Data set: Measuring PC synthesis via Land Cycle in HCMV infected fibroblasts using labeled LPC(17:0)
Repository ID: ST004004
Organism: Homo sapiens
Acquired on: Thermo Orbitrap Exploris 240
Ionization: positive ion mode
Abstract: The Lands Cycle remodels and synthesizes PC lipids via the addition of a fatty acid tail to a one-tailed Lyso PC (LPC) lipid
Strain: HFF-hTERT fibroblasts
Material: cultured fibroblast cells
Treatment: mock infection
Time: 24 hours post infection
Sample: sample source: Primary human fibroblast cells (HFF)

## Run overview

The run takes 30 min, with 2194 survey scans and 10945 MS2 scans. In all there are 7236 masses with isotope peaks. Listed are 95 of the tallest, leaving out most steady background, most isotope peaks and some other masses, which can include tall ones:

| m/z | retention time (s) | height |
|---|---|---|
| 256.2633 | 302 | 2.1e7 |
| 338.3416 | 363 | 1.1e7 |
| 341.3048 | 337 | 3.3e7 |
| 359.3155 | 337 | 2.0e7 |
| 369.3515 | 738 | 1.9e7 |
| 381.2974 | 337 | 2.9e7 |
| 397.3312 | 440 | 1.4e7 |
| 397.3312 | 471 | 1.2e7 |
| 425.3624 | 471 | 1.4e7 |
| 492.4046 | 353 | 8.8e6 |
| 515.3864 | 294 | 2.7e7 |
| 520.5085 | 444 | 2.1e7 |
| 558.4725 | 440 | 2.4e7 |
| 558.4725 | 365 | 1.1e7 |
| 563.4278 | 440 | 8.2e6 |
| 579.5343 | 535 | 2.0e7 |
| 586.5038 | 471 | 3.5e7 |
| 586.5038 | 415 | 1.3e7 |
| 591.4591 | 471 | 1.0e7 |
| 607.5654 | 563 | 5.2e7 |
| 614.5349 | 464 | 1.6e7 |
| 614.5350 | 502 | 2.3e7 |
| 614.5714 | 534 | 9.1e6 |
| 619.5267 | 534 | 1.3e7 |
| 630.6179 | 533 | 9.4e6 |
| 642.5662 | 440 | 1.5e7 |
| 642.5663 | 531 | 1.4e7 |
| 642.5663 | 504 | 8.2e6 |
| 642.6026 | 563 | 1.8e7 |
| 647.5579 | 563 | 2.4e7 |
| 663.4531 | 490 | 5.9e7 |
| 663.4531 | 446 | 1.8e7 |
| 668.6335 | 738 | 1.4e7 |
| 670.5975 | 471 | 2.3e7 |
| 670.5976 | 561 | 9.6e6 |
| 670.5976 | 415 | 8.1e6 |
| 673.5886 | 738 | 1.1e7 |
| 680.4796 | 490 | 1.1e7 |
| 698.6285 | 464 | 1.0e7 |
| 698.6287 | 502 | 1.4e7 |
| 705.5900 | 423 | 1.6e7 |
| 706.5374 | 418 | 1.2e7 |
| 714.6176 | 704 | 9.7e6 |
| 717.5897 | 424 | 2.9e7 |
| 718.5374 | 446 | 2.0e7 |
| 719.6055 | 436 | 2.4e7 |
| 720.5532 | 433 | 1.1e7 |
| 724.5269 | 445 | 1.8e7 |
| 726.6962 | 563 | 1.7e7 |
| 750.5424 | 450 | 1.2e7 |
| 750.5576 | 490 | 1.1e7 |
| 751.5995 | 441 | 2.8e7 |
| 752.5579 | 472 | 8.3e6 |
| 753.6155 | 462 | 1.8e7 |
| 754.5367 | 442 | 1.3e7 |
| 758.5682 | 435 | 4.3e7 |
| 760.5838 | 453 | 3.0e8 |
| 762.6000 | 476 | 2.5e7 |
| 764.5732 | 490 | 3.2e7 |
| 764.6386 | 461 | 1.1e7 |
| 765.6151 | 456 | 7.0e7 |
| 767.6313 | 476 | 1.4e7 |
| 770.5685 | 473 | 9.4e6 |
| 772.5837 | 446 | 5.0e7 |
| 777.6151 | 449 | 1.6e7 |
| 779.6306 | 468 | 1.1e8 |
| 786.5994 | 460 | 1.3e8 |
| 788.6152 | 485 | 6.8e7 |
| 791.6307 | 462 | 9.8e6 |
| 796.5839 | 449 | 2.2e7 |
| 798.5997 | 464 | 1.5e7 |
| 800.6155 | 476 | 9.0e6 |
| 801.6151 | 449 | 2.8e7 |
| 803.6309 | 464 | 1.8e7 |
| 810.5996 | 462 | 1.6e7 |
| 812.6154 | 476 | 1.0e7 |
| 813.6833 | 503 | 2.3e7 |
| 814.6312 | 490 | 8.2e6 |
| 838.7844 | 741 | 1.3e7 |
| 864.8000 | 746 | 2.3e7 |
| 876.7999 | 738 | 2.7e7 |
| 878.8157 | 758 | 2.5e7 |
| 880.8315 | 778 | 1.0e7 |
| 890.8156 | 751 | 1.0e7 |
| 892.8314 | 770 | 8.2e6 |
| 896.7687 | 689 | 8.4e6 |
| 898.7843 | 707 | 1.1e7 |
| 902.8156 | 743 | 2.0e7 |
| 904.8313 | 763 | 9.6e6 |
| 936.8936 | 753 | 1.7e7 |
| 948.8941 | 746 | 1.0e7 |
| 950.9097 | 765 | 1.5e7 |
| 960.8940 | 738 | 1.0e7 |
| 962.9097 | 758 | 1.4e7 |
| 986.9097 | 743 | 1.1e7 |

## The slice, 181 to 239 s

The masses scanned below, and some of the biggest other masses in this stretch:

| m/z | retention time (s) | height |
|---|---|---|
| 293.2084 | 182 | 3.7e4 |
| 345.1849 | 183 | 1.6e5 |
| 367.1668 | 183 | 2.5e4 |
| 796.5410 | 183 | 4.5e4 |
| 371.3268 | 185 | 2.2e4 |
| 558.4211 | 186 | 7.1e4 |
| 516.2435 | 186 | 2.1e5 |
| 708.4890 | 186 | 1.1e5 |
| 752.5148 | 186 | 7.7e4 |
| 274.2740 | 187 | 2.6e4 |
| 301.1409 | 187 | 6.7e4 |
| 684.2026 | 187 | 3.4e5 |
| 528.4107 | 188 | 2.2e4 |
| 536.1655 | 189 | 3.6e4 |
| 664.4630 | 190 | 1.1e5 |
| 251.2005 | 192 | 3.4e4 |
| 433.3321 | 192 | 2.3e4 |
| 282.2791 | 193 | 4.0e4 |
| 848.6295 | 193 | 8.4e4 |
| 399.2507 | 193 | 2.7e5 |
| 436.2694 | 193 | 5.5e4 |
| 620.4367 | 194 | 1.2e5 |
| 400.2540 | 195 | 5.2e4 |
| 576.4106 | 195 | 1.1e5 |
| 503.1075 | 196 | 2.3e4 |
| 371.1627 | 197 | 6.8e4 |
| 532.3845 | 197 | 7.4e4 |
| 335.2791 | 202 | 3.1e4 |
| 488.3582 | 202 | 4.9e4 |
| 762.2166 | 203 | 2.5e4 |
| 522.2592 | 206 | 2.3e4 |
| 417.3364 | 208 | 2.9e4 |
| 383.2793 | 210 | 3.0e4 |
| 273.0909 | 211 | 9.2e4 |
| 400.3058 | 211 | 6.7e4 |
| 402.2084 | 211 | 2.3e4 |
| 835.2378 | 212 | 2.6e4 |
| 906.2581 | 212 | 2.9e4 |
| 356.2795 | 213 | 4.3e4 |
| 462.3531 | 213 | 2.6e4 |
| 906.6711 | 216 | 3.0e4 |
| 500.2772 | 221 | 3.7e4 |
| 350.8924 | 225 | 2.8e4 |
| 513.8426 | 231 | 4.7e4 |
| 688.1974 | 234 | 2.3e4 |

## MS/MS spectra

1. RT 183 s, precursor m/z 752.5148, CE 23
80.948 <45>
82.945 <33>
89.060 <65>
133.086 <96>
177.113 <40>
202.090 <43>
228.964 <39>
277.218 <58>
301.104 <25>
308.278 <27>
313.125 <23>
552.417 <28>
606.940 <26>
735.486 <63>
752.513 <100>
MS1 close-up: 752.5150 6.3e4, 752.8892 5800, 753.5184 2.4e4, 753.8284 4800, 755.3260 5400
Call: Ion formula probably C38H74NO13+. A better scan would help confirm this.

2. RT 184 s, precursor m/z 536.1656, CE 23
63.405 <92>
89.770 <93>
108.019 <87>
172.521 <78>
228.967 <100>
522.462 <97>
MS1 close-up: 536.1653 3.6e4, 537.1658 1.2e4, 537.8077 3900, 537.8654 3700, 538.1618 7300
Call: Likely siloxane background ion. A better scan would help confirm this.

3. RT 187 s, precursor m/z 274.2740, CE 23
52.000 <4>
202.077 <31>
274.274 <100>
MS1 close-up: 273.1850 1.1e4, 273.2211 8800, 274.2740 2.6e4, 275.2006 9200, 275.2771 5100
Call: Ion formula probably C16H36NO2+. A better scan would help confirm this.

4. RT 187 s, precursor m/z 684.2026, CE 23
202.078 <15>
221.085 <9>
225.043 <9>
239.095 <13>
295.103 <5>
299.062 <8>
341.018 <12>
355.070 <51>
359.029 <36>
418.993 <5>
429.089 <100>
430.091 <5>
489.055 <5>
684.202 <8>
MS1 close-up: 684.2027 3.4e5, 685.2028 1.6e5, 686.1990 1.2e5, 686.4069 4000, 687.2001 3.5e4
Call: Likely siloxane background ion.

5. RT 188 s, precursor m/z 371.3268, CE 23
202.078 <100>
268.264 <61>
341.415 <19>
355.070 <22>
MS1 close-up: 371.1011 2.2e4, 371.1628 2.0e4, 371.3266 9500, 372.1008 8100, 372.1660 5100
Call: Ion formula probably C21H43N2O3+. A better scan would help confirm this. The spectrum may be mixed.

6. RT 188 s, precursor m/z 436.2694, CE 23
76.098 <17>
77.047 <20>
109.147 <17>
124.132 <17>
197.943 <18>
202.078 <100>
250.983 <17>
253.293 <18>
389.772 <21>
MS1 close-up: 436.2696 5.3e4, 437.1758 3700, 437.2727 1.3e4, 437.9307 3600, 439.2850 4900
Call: Ion formula probably C24H38NO6+. This ion alone may not settle the call. Much of the strong signal is not assigned to this ion.

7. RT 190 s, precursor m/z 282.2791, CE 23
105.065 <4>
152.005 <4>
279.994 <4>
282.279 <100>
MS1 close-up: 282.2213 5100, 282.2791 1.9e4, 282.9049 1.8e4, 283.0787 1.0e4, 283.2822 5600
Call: Ion formula probably C18H36NO+. The spectrum may be mixed.

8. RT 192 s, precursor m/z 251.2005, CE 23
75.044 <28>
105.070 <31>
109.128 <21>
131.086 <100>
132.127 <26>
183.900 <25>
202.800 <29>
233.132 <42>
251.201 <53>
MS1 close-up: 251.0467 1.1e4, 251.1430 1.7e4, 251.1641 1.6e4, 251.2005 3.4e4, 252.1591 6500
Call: Ion formula probably C16H27O2+. The spectrum may be mixed.
Assigned peaks: 75.044: C3H7O2+; 105.070: C8H9+; 131.086: C10H11+; 251.201: C16H27O2+ (precursor)
Chance of each structure for C16H26O2 [M+H]+: 3-[3-(3-hydroxypentan-3-yl)phenyl]pentan-3-ol, CCC(O)(CC)c1cccc(C(O)(CC)CC)c1, p=0.13; not listed, p=0.87

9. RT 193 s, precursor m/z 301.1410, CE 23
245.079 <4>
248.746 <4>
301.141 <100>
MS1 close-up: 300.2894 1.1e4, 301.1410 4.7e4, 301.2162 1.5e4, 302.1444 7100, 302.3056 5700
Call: The ion is C16H22NaO4+. A better scan would help confirm this.

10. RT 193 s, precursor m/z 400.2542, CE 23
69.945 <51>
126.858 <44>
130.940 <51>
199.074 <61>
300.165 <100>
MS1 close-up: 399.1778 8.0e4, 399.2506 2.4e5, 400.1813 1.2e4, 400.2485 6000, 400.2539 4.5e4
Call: Ion formula probably C18H40O7P+. The selected precursor is its M+1 isotope peak.

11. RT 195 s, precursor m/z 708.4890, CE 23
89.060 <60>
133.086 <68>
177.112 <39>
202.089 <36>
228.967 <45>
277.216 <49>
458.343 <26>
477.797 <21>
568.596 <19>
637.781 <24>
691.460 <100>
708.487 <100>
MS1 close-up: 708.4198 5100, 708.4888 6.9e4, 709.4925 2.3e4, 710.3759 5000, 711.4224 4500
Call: Likely formula C36H66O12 ([M+NH4]+, ion C36H70NO12+).

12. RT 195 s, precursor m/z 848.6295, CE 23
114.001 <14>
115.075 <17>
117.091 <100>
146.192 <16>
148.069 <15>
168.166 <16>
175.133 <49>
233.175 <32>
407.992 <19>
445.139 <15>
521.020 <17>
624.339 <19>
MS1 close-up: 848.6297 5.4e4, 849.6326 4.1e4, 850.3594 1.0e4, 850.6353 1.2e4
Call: [M+NH4]+ of C42H86O15, probably CC(O)COC(C)COC(C)COC(C)COC(C)COC(C)COC(C)COC(C)COC(C)COC(C)COC(C)COC(C)COC(C)COC(C)CO.
Assigned peaks: 115.075: C6H11O2+; 117.091: C6H13O2+; 175.133: C9H19O3+; 233.175: C12H25O4+
Chance of each structure for C42H86O15 [M+NH4]+: CC(O)COC(C)COC(C)COC(C)COC(C)COC(C)COC(C)COC(C)COC(C)COC(C)COC(C)COC(C)COC(C)COC(C)CO, p=0.70; not listed, p=0.30

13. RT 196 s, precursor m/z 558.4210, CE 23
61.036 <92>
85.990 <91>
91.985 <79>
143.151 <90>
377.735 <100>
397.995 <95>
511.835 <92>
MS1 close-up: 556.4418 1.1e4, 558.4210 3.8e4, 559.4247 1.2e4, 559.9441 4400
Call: Ion formula probably C27H60NO10+. A better scan would help confirm this. Much of the strong signal is not assigned to this ion.

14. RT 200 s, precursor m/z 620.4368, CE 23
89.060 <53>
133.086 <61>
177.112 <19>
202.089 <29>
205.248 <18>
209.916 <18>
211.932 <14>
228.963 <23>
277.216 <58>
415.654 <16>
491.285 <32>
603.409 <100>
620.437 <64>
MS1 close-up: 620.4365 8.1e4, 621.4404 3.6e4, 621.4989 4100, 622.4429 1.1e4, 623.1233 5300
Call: Tentatively Igepal CA, CC(C)(C)CC(C)(C)c1ccc(OCCOCCOCCOCCOCCOCCOCCOCCOCCO)cc1 (C32H58O10, [M+NH4]+). Likely class: Benzene and substituted derivatives.
Assigned peaks: 89.060: C4H9O2+; 133.086: C6H13O3+; 177.112: C8H17O4+; 277.216: C18H29O2+; 491.285: C24H43O10+; 603.409: C32H59O10+ (loss of NH3); 620.437: C32H62NO10+ (precursor)
Chance of each structure for C32H58O10 [M+NH4]+: Igepal CA, CC(C)(C)CC(C)(C)c1ccc(OCCOCCOCCOCCOCCOCCOCCOCCOCCO)cc1, p=0.67; CCCCCCCCc1ccc(OCCOCCOCCOCCOCCOCCOCCOCCOCCO)cc1, p=0.06; not listed, p=0.27

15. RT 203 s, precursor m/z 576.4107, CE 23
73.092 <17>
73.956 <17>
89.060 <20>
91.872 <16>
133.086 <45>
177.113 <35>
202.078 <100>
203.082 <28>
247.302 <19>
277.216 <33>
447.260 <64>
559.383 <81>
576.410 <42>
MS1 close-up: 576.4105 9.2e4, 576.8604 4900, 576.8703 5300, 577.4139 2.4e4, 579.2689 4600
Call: Tentatively Anapoe-X-114, CC(C)(C)CC(C)(C)c1ccc(OCCOCCOCCOCCOCCOCCOCCOCCO)cc1 (C30H54O9, [M+NH4]+).
Assigned peaks: 89.060: C4H9O2+; 133.086: C6H13O3+; 177.113: C8H17O4+; 202.078: C16H10+•; 277.216: C18H29O2+; 447.260: C22H39O9+; 559.383: C30H55O9+ (loss of NH3); 576.410: C30H58NO9+ (precursor)
Chance of each structure for C30H54O9 [M+NH4]+: Anapoe-X-114, CC(C)(C)CC(C)(C)c1ccc(OCCOCCOCCOCCOCCOCCOCCOCCO)cc1, p=0.68; CCCCCCCCc1ccc(OCCOCCOCCOCCOCCOCCOCCOCCO)cc1, p=0.05; not listed, p=0.27

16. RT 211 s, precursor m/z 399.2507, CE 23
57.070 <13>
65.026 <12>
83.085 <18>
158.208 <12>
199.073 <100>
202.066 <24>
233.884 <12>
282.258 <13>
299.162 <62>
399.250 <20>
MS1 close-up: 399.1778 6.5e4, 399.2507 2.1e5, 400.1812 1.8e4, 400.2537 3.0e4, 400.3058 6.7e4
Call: Tentatively Tri(butoxyethyl)phosphate, CCCCOCCOP(=O)(OCCOCCCC)OCCOCCCC (C18H39O7P, [M+H]+). Likely class: Organic phosphoric acids and derivatives.
Assigned peaks: 57.070: C4H9+; 83.085: C6H11+; 199.073: C6H16O5P+; 299.162: C12H28O6P+; 399.250: C18H40O7P+ (precursor)
Chance of each structure for C18H39O7P [M+H]+: Tri(butoxyethyl)phosphate, CCCCOCCOP(=O)(OCCOCCCC)OCCOCCCC, p=0.72; tris[1-(2-methylpropoxy)ethyl] phosphate, CC(C)COC(C)OP(=O)(OC(C)OCC(C)C)OC(C)OCC(C)C, p=0.08; not listed, p=0.20

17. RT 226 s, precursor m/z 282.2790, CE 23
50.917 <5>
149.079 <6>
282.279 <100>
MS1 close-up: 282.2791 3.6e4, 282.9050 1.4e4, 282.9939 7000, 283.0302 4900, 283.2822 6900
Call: Ion formula probably C18H36NO+. A better scan would help confirm this.

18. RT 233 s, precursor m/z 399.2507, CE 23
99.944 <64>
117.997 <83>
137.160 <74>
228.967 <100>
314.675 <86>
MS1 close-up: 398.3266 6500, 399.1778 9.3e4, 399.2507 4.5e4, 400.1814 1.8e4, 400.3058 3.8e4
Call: The ion is C18H40O7P+. A better scan would help confirm this. The spectrum may be mixed.

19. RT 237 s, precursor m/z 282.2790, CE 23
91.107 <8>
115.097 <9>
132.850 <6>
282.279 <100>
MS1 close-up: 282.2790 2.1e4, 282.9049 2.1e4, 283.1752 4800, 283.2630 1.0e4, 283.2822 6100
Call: Ion formula probably C18H36NO+. The spectrum may be mixed.

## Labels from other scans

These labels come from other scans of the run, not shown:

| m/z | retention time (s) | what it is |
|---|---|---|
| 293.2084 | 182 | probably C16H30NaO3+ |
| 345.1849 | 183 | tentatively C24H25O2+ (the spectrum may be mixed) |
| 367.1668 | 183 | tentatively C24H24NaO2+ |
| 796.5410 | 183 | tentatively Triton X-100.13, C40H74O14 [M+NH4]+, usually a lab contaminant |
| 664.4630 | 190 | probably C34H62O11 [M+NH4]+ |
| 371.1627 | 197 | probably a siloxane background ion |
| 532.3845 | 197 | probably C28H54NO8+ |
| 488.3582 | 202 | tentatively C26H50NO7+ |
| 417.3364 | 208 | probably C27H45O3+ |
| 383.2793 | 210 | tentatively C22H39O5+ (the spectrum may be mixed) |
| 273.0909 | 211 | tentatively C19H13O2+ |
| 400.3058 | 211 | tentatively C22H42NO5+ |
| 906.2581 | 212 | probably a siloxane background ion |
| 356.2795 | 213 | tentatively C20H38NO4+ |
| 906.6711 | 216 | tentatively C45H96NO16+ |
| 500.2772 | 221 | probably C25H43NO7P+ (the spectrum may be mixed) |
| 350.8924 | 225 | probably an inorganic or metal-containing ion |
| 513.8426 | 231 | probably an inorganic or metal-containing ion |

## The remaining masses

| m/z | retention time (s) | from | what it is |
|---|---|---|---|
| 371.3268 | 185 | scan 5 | tentatively C21H43N2O3+ (the spectrum may be mixed) |
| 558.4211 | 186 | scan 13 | tentatively C27H60NO10+ (the spectrum may be mixed) |
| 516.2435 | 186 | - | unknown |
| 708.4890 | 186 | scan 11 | probably C36H66O12 [M+NH4]+ |
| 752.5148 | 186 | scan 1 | tentatively C38H74NO13+ |
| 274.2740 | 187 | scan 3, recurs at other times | tentatively C16H36NO2+ (perhaps background, or a peak's tail) |
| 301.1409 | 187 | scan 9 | probably C16H22NaO4+ |
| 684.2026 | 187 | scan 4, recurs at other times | probably a siloxane background ion (perhaps background, or a peak's tail) |
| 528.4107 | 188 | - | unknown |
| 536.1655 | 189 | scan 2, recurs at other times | probably a siloxane background ion (perhaps background, or a peak's tail) |
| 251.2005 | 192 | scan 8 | tentatively C16H27O2+ (the spectrum may be mixed) |
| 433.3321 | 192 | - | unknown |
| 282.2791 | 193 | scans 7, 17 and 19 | tentatively C18H36NO+ (the spectrum may be mixed) |
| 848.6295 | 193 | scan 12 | likely CC(O)COC(C)COC(C)COC(C)COC(C)COC(C)COC(C)COC(C)COC(C)COC(C)COC(C)COC(C)COC(C)COC(C)CO, C42H86O15 [M+NH4]+, usually a lab contaminant |
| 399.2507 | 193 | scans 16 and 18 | tentatively Tri(butoxyethyl)phosphate, C18H39O7P [M+H]+, usually a lab contaminant |
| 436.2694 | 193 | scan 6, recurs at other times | tentatively C24H38NO6+ (the spectrum may be mixed) (perhaps background, or a peak's tail) |
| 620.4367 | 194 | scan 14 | tentatively Igepal CA, C32H58O10 [M+NH4]+, usually a lab contaminant |
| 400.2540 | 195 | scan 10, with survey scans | probably an isotope peak of 399.2507 |
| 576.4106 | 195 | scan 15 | tentatively Anapoe-X-114, C30H54O9 [M+NH4]+, usually a lab contaminant |
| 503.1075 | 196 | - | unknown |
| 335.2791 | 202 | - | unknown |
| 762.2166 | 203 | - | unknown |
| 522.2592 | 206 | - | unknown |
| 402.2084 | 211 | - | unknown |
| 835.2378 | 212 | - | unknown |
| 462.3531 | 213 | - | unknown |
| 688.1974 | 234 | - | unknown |